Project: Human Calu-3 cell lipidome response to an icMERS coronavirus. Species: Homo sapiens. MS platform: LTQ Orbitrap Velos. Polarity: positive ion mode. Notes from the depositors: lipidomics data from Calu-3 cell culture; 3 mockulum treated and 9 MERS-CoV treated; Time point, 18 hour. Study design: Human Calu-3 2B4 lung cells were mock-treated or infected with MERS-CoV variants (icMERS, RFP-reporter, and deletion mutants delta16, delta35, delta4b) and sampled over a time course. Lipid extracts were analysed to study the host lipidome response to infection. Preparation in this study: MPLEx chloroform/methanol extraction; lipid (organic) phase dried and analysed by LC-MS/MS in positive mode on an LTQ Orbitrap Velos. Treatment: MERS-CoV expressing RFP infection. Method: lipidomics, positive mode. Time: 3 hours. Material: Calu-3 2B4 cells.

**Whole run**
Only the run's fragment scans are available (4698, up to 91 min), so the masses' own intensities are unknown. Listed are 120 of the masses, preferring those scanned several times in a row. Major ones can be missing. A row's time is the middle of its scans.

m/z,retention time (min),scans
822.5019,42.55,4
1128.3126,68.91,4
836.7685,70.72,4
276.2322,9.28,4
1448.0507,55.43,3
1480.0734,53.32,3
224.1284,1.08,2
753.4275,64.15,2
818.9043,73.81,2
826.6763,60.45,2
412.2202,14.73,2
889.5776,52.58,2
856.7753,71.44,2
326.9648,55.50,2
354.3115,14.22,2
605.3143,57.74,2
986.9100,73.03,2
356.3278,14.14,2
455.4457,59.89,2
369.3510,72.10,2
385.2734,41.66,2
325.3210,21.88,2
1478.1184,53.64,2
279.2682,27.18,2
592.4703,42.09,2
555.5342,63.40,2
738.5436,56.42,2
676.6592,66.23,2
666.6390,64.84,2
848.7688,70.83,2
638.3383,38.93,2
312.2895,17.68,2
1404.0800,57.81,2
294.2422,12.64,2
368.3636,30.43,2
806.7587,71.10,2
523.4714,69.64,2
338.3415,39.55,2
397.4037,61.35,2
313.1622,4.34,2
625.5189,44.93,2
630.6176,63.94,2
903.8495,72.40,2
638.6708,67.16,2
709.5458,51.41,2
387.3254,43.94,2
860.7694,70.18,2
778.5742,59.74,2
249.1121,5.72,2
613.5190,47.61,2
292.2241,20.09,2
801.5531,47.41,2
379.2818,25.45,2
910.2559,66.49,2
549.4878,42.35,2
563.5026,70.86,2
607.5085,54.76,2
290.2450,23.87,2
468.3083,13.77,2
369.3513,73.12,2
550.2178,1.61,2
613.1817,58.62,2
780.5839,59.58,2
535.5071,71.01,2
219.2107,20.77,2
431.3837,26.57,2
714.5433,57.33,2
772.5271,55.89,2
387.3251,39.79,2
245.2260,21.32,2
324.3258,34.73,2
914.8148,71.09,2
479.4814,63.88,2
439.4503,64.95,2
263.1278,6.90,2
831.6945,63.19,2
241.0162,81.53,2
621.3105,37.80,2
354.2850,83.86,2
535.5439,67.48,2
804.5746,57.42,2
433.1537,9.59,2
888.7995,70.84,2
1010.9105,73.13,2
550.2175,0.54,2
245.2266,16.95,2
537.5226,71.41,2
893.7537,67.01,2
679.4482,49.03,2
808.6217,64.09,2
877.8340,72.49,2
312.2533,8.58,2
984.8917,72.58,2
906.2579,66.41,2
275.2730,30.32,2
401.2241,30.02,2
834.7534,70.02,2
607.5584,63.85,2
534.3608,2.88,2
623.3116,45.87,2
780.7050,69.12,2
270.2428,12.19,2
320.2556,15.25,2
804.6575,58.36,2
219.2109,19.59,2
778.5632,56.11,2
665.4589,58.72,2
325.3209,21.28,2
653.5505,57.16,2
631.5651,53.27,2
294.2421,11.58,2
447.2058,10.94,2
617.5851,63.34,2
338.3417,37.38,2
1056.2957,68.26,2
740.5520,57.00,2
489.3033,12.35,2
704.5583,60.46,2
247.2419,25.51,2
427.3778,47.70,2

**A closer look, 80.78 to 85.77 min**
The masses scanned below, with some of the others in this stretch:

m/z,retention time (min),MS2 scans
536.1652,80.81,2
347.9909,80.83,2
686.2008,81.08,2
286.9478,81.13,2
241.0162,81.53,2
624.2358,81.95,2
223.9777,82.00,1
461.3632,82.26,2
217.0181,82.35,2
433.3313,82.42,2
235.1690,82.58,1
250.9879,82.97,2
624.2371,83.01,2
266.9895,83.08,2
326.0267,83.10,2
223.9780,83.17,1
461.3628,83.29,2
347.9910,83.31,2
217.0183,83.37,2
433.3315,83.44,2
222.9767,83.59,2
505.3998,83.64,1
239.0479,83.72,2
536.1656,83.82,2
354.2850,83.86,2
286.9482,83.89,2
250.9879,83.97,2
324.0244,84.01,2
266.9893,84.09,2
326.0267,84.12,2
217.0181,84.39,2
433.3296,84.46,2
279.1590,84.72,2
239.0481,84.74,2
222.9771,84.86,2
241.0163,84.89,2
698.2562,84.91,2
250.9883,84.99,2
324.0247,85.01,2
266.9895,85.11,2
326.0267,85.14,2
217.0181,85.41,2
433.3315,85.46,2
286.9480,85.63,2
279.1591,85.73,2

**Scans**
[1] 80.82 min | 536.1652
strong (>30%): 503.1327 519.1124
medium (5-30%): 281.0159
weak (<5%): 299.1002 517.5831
Likely siloxane background ion. A better scan would help confirm this. Estimated probability 0.93.

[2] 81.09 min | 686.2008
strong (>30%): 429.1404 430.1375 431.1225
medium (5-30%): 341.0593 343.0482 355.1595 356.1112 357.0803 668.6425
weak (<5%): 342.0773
Likely siloxane background ion. A better scan would help confirm this. Estimated probability 0.93.

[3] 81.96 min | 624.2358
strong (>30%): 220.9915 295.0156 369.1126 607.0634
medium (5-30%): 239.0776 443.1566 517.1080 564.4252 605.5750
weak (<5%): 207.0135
Likely siloxane background ion. A better scan would help confirm this. Estimated probability 0.93.

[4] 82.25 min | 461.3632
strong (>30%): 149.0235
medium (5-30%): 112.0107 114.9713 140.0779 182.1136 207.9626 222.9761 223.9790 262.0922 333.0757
Tentative composition C29H49O4+. A better scan would help confirm this. Estimated probability 0.76.
Candidates for C29H48O4 [M+H]+, with the chance of each:
- 0.12 1-O-decyl 2-O-undecyl benzene-1,2-dicarboxylate, CCCCCCCCCCCOC(=O)c1ccccc1C(=O)OCCCCCCCCCC
- 0.05 1-O-decyl 2-O-(9-methyldecyl) benzene-1,2-dicarboxylate, CCCCCCCCCCOC(=O)c1ccccc1C(=O)OCCCCCCCCC(C)C
- 0.04 1-O-hexadecyl 2-O-(3-methylbutyl) benzene-1,2-dicarboxylate, CCCCCCCCCCCCCCCCOC(=O)c1ccccc1C(=O)OCCC(C)C
- 0.03 2-O-(8-methylnonyl) 1-O-undecyl benzene-1,2-dicarboxylate, CCCCCCCCCCCOC(=O)c1ccccc1C(=O)OCCCCCCCC(C)C
- 0.03 2-O-hexan-3-yl 1-O-pentadecyl benzene-1,2-dicarboxylate, CCCCCCCCCCCCCCCOC(=O)c1ccccc1C(=O)OC(CC)CCC
- 0.73 none of these
Fragment ions:
- 149.0235 C8H5O3+

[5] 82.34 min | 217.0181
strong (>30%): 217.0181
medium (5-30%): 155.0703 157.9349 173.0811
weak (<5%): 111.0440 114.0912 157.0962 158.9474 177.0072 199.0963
By mass alone: 111.0440 C6H7O2+. No formula scored well. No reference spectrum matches.

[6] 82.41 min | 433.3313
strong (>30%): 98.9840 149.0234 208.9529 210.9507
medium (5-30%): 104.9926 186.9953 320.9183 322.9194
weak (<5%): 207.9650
Tentative composition C27H45O4+. A better scan would help confirm this. Much of the strong signal is not assigned to this ion.

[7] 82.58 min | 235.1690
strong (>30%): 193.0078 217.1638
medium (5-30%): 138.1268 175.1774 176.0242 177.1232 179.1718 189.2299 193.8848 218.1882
Tentative composition C15H23O2+. Much of the strong signal is not assigned to this ion.

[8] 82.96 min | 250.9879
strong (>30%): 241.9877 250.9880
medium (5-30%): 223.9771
Likely inorganic or metal-containing ion. Estimated probability 0.80.

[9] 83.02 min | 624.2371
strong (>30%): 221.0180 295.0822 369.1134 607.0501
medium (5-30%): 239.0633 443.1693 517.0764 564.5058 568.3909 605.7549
Likely siloxane background ion. A better scan would help confirm this. Estimated probability 0.93.

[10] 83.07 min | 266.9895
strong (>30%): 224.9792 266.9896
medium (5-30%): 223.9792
Likely inorganic or metal-containing ion. Estimated probability 0.80.

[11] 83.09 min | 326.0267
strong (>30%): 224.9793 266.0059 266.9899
Mass differences fit C2H4O2 to 266.0059. Tentative formulas, best first: C14H7F3NO5+ 0.35; C12H12N3O4S2+ 0.14. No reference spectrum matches.

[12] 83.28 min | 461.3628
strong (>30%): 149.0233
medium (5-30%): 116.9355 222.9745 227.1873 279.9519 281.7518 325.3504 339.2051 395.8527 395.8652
Tentative composition C29H49O4+. Estimated probability 0.55.
Candidates for C29H48O4 [M+H]+, with the chance of each:
- 0.17 1-O-decyl 2-O-undecyl benzene-1,2-dicarboxylate, CCCCCCCCCCCOC(=O)c1ccccc1C(=O)OCCCCCCCCCC
- 0.04 1-O-decyl 2-O-(9-methyldecyl) benzene-1,2-dicarboxylate, CCCCCCCCCCOC(=O)c1ccccc1C(=O)OCCCCCCCCC(C)C
- 0.03 1-O-hexadecyl 2-O-(3-methylbutyl) benzene-1,2-dicarboxylate, CCCCCCCCCCCCCCCCOC(=O)c1ccccc1C(=O)OCCC(C)C
- 0.76 none of these
Fragment ions:
- 149.0233 C8H5O3+

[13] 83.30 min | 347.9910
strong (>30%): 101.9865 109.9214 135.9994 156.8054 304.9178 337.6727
Likely inorganic or metal-containing ion. Estimated probability 0.65.

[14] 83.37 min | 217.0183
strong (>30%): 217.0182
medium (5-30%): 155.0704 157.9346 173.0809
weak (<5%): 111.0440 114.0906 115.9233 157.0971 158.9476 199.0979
By mass alone: 111.0440 C6H7O2+. No formula scored well. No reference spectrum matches.

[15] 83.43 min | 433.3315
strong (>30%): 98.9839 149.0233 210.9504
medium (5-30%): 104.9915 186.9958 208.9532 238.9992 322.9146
The ion is C27H45O4+. A better scan would help confirm this. Much of the strong signal is not assigned to this ion.

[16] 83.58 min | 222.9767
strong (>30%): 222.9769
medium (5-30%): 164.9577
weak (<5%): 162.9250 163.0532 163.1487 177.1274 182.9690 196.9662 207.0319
Likely inorganic or metal-containing ion. Estimated probability 0.80.

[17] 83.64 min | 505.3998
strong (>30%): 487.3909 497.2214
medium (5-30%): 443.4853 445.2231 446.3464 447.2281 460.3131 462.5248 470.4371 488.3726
The ion is C30H53N2O4+. Estimated probability 0.95.
Candidates for C30H52N2O4 [M+H]+, with the chance of each:
- 0.22 N-epsilon-Lithocholyllysine, CC(CCC(=O)NCCCCC(N)C(=O)O)C1CCC2C3CCC4CC(O)CCC4(C)C3CCC12C
- 0.05 CC(CCC(=O)NCCN1CCCC1)C1CCC2C3C(O)CC4CC(O)CCC4(C)C3CC(O)C12C
- 0.73 none of these
Fragment ions:
- 488.3726 C30H50NO4+ loss of NH3
- 487.3909 C30H51N2O3+ loss of H2O

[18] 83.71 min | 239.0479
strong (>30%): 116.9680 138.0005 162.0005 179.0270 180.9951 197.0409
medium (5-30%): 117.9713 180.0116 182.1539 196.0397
Likely inorganic or metal-containing ion. A better scan would help confirm this. Estimated probability 0.78.

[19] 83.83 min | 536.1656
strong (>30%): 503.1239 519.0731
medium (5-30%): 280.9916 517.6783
Likely siloxane background ion. A better scan would help confirm this. Estimated probability 0.93.

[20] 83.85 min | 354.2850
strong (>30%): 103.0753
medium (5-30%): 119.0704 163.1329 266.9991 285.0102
Tentative composition C17H40NO6+. Estimated probability 0.68. Class: Organooxygen compounds.
Candidates for C17H36O6 [M+NH4]+, with the chance of each:
- 0.47 CCCCOCCOCCOCOCCOCCOCCCC
- 0.53 none of these
Fragment ions:
- 163.1329 C8H19O3+ loss of C9H21NO3
- 119.0704 C5H11O3+
- 103.0753 C5H11O2+

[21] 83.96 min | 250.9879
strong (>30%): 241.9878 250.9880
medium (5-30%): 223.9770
Likely inorganic or metal-containing ion. Estimated probability 0.80.

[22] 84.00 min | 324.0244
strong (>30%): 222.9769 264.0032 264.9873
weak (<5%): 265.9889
Mass differences fit C2H4O2 to 264.0032. Tentative formulas, best first: C8H16KNO8P+ 0.37. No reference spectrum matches.

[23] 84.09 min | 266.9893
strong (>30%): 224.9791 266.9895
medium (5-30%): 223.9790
Likely inorganic or metal-containing ion. Estimated probability 0.80.

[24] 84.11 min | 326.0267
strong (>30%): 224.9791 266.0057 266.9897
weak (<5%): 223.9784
Mass differences fit C2H4O2 to 266.0057. Tentative formulas, best first: C14H7F3NO5+ 0.35. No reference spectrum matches.

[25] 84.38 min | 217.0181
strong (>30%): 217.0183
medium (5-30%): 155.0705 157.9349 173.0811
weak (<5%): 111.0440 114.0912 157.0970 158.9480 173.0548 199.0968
By mass alone: 111.0440 C6H7O2+. No formula scored well. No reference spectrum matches.

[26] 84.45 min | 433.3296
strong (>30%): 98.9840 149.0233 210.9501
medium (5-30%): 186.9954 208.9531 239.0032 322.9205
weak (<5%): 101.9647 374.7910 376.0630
Tentative composition C27H45O4+. A better scan would help confirm this. Much of the strong signal is not assigned to this ion.

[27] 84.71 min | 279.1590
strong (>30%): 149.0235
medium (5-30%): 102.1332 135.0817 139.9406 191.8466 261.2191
Likely formula C16H22O4 ([M+H]+, ion C16H23O4+). Estimated probability 0.81. Class: Benzene and substituted derivatives.
Candidates for C16H22O4 [M+H]+, with the chance of each:
- 0.18 Octyl hydrogen phthalate, CCCCCCCCOC(=O)c1ccccc1C(=O)O
- 0.05 Diisobutyl phthalate, CC(C)COC(=O)c1ccccc1C(=O)OCC(C)C
- 0.05 Dibutyl phthalate, CCCCOC(=O)c1ccccc1C(=O)OCCCC
- 0.72 none of these
Fragment ions:
- 149.0235 C8H5O3+ loss of C8H18O

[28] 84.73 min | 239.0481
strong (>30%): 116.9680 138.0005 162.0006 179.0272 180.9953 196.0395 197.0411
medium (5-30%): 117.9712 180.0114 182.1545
Likely formula C10H10N2O3S ([M+H]+, ion C10H11N2O3S+). A better scan would help confirm this. Estimated probability 0.72.
Fragment ions:
- 180.9953 C8H5O3S+ loss of C2H6N2
- 180.0114 C8H6NO2S+ loss of C2H5NO
- 179.0272 C8H7N2OS+ loss of C2H4O2
- 138.0005 C6H4NOS+ loss of C4H7NO2

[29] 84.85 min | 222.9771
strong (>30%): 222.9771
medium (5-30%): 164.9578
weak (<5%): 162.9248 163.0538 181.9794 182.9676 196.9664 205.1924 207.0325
Likely inorganic or metal-containing ion. Estimated probability 0.80.

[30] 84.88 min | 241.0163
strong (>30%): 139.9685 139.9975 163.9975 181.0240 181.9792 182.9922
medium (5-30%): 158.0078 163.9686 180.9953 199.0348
Likely calcium adduct ion: CaC4H13N2O5S+. Estimated probability 0.69.

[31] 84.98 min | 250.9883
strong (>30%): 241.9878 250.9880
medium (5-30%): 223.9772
Likely inorganic or metal-containing ion. Estimated probability 0.80.

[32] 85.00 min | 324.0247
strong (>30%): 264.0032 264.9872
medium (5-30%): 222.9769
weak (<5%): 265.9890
Mass differences fit C2H4O2 to 264.0032. Tentative formulas, best first: C8H16KNO8P+ 0.34. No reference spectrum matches.

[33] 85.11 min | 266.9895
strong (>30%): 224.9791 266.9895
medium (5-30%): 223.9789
Likely inorganic or metal-containing ion. Estimated probability 0.80.

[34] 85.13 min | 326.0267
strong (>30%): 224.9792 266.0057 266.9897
Mass differences fit C2H4O2 to 266.0057. Tentative formulas, best first: C14H7F3NO5+ 0.35; C12H12N3O4S2+ 0.31. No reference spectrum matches.

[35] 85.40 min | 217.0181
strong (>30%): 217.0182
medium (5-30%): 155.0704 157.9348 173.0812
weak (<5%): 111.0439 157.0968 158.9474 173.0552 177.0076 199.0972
By mass alone: 111.0439 C6H7O2+. No formula scored well. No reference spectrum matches.

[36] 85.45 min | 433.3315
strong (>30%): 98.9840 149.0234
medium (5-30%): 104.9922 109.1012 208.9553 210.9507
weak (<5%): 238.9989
Tentative composition C27H45O4+. A better scan would help confirm this. Much of the strong signal is not assigned to this ion.

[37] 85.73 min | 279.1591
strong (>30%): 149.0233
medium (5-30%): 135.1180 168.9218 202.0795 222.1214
Likely formula C16H22O4 ([M+H]+, ion C16H23O4+). Estimated probability 0.84. Class: Benzene and substituted derivatives.
Candidates for C16H22O4 [M+H]+, with the chance of each:
- 0.34 Dibutyl phthalate, CCCCOC(=O)c1ccccc1C(=O)OCCCC
- 0.05 Diisobutyl phthalate, CC(C)COC(=O)c1ccccc1C(=O)OCC(C)C
- 0.04 Octyl hydrogen phthalate, CCCCCCCCOC(=O)c1ccccc1C(=O)O
- 0.57 none of these
Fragment ions:
- 149.0233 C8H5O3+ loss of C8H18O

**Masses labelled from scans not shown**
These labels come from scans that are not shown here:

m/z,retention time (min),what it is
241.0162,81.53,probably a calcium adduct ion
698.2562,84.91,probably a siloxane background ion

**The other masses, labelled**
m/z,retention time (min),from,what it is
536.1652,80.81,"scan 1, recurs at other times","probably a siloxane background ion (perhaps background, or a peak's tail)"
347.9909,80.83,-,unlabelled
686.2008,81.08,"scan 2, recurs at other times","probably a siloxane background ion (perhaps background, or a peak's tail)"
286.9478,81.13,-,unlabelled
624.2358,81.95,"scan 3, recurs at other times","probably a siloxane background ion (perhaps background, or a peak's tail)"
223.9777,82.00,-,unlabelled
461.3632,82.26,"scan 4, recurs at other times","tentatively C29H49O4+ (perhaps background, or a peak's tail)"
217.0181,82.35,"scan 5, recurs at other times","unlabelled (perhaps background, or a peak's tail)"
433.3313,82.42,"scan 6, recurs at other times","tentatively C27H45O4+ (the spectrum may be mixed) (perhaps background, or a peak's tail)"
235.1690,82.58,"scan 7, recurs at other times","tentatively C15H23O2+ (the spectrum may be mixed) (perhaps background, or a peak's tail)"
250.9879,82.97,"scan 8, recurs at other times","probably an inorganic or metal-containing ion (perhaps background, or a peak's tail)"
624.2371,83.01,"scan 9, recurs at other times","probably a siloxane background ion (perhaps background, or a peak's tail)"
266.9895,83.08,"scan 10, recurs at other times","probably an inorganic or metal-containing ion (perhaps background, or a peak's tail)"
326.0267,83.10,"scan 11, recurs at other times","unlabelled (perhaps background, or a peak's tail)"
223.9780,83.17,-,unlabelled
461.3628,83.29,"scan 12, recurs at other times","tentatively C29H49O4+ (perhaps background, or a peak's tail)"
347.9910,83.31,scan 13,probably an inorganic or metal-containing ion
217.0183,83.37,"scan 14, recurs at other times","unlabelled (perhaps background, or a peak's tail)"
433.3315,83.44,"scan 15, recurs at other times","probably C27H45O4+ (the spectrum may be mixed) (perhaps background, or a peak's tail)"
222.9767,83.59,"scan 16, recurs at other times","probably an inorganic or metal-containing ion (perhaps background, or a peak's tail)"
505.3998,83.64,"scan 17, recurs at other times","C30H53N2O4+ (perhaps background, or a peak's tail)"
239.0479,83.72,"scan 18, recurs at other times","probably an inorganic or metal-containing ion (perhaps background, or a peak's tail)"
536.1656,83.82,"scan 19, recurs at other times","probably a siloxane background ion (perhaps background, or a peak's tail)"
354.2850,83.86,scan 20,tentatively C17H40NO6+
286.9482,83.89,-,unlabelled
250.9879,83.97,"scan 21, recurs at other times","probably an inorganic or metal-containing ion (perhaps background, or a peak's tail)"
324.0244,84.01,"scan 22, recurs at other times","unlabelled (perhaps background, or a peak's tail)"
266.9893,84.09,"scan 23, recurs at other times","probably an inorganic or metal-containing ion (perhaps background, or a peak's tail)"
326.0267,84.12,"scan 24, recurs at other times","unlabelled (perhaps background, or a peak's tail)"
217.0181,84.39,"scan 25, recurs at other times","unlabelled (perhaps background, or a peak's tail)"
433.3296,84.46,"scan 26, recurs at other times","tentatively C27H45O4+ (the spectrum may be mixed) (perhaps background, or a peak's tail)"
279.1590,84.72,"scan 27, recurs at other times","probably C16H22O4 [M+H]+ (perhaps background, or a peak's tail)"
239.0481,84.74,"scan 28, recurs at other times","probably C10H10N2O3S [M+H]+ (perhaps background, or a peak's tail)"
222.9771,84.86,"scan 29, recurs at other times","probably an inorganic or metal-containing ion (perhaps background, or a peak's tail)"
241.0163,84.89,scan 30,probably a calcium adduct ion
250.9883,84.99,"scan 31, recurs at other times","probably an inorganic or metal-containing ion (perhaps background, or a peak's tail)"
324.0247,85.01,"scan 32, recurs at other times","unlabelled (perhaps background, or a peak's tail)"
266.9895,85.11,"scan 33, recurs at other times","probably an inorganic or metal-containing ion (perhaps background, or a peak's tail)"
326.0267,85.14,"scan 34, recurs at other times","unlabelled (perhaps background, or a peak's tail)"
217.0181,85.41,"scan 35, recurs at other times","unlabelled (perhaps background, or a peak's tail)"
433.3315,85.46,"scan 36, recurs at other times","tentatively C27H45O4+ (the spectrum may be mixed) (perhaps background, or a peak's tail)"
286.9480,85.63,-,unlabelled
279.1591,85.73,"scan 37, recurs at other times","probably C16H22O4 [M+H]+ (perhaps background, or a peak's tail)"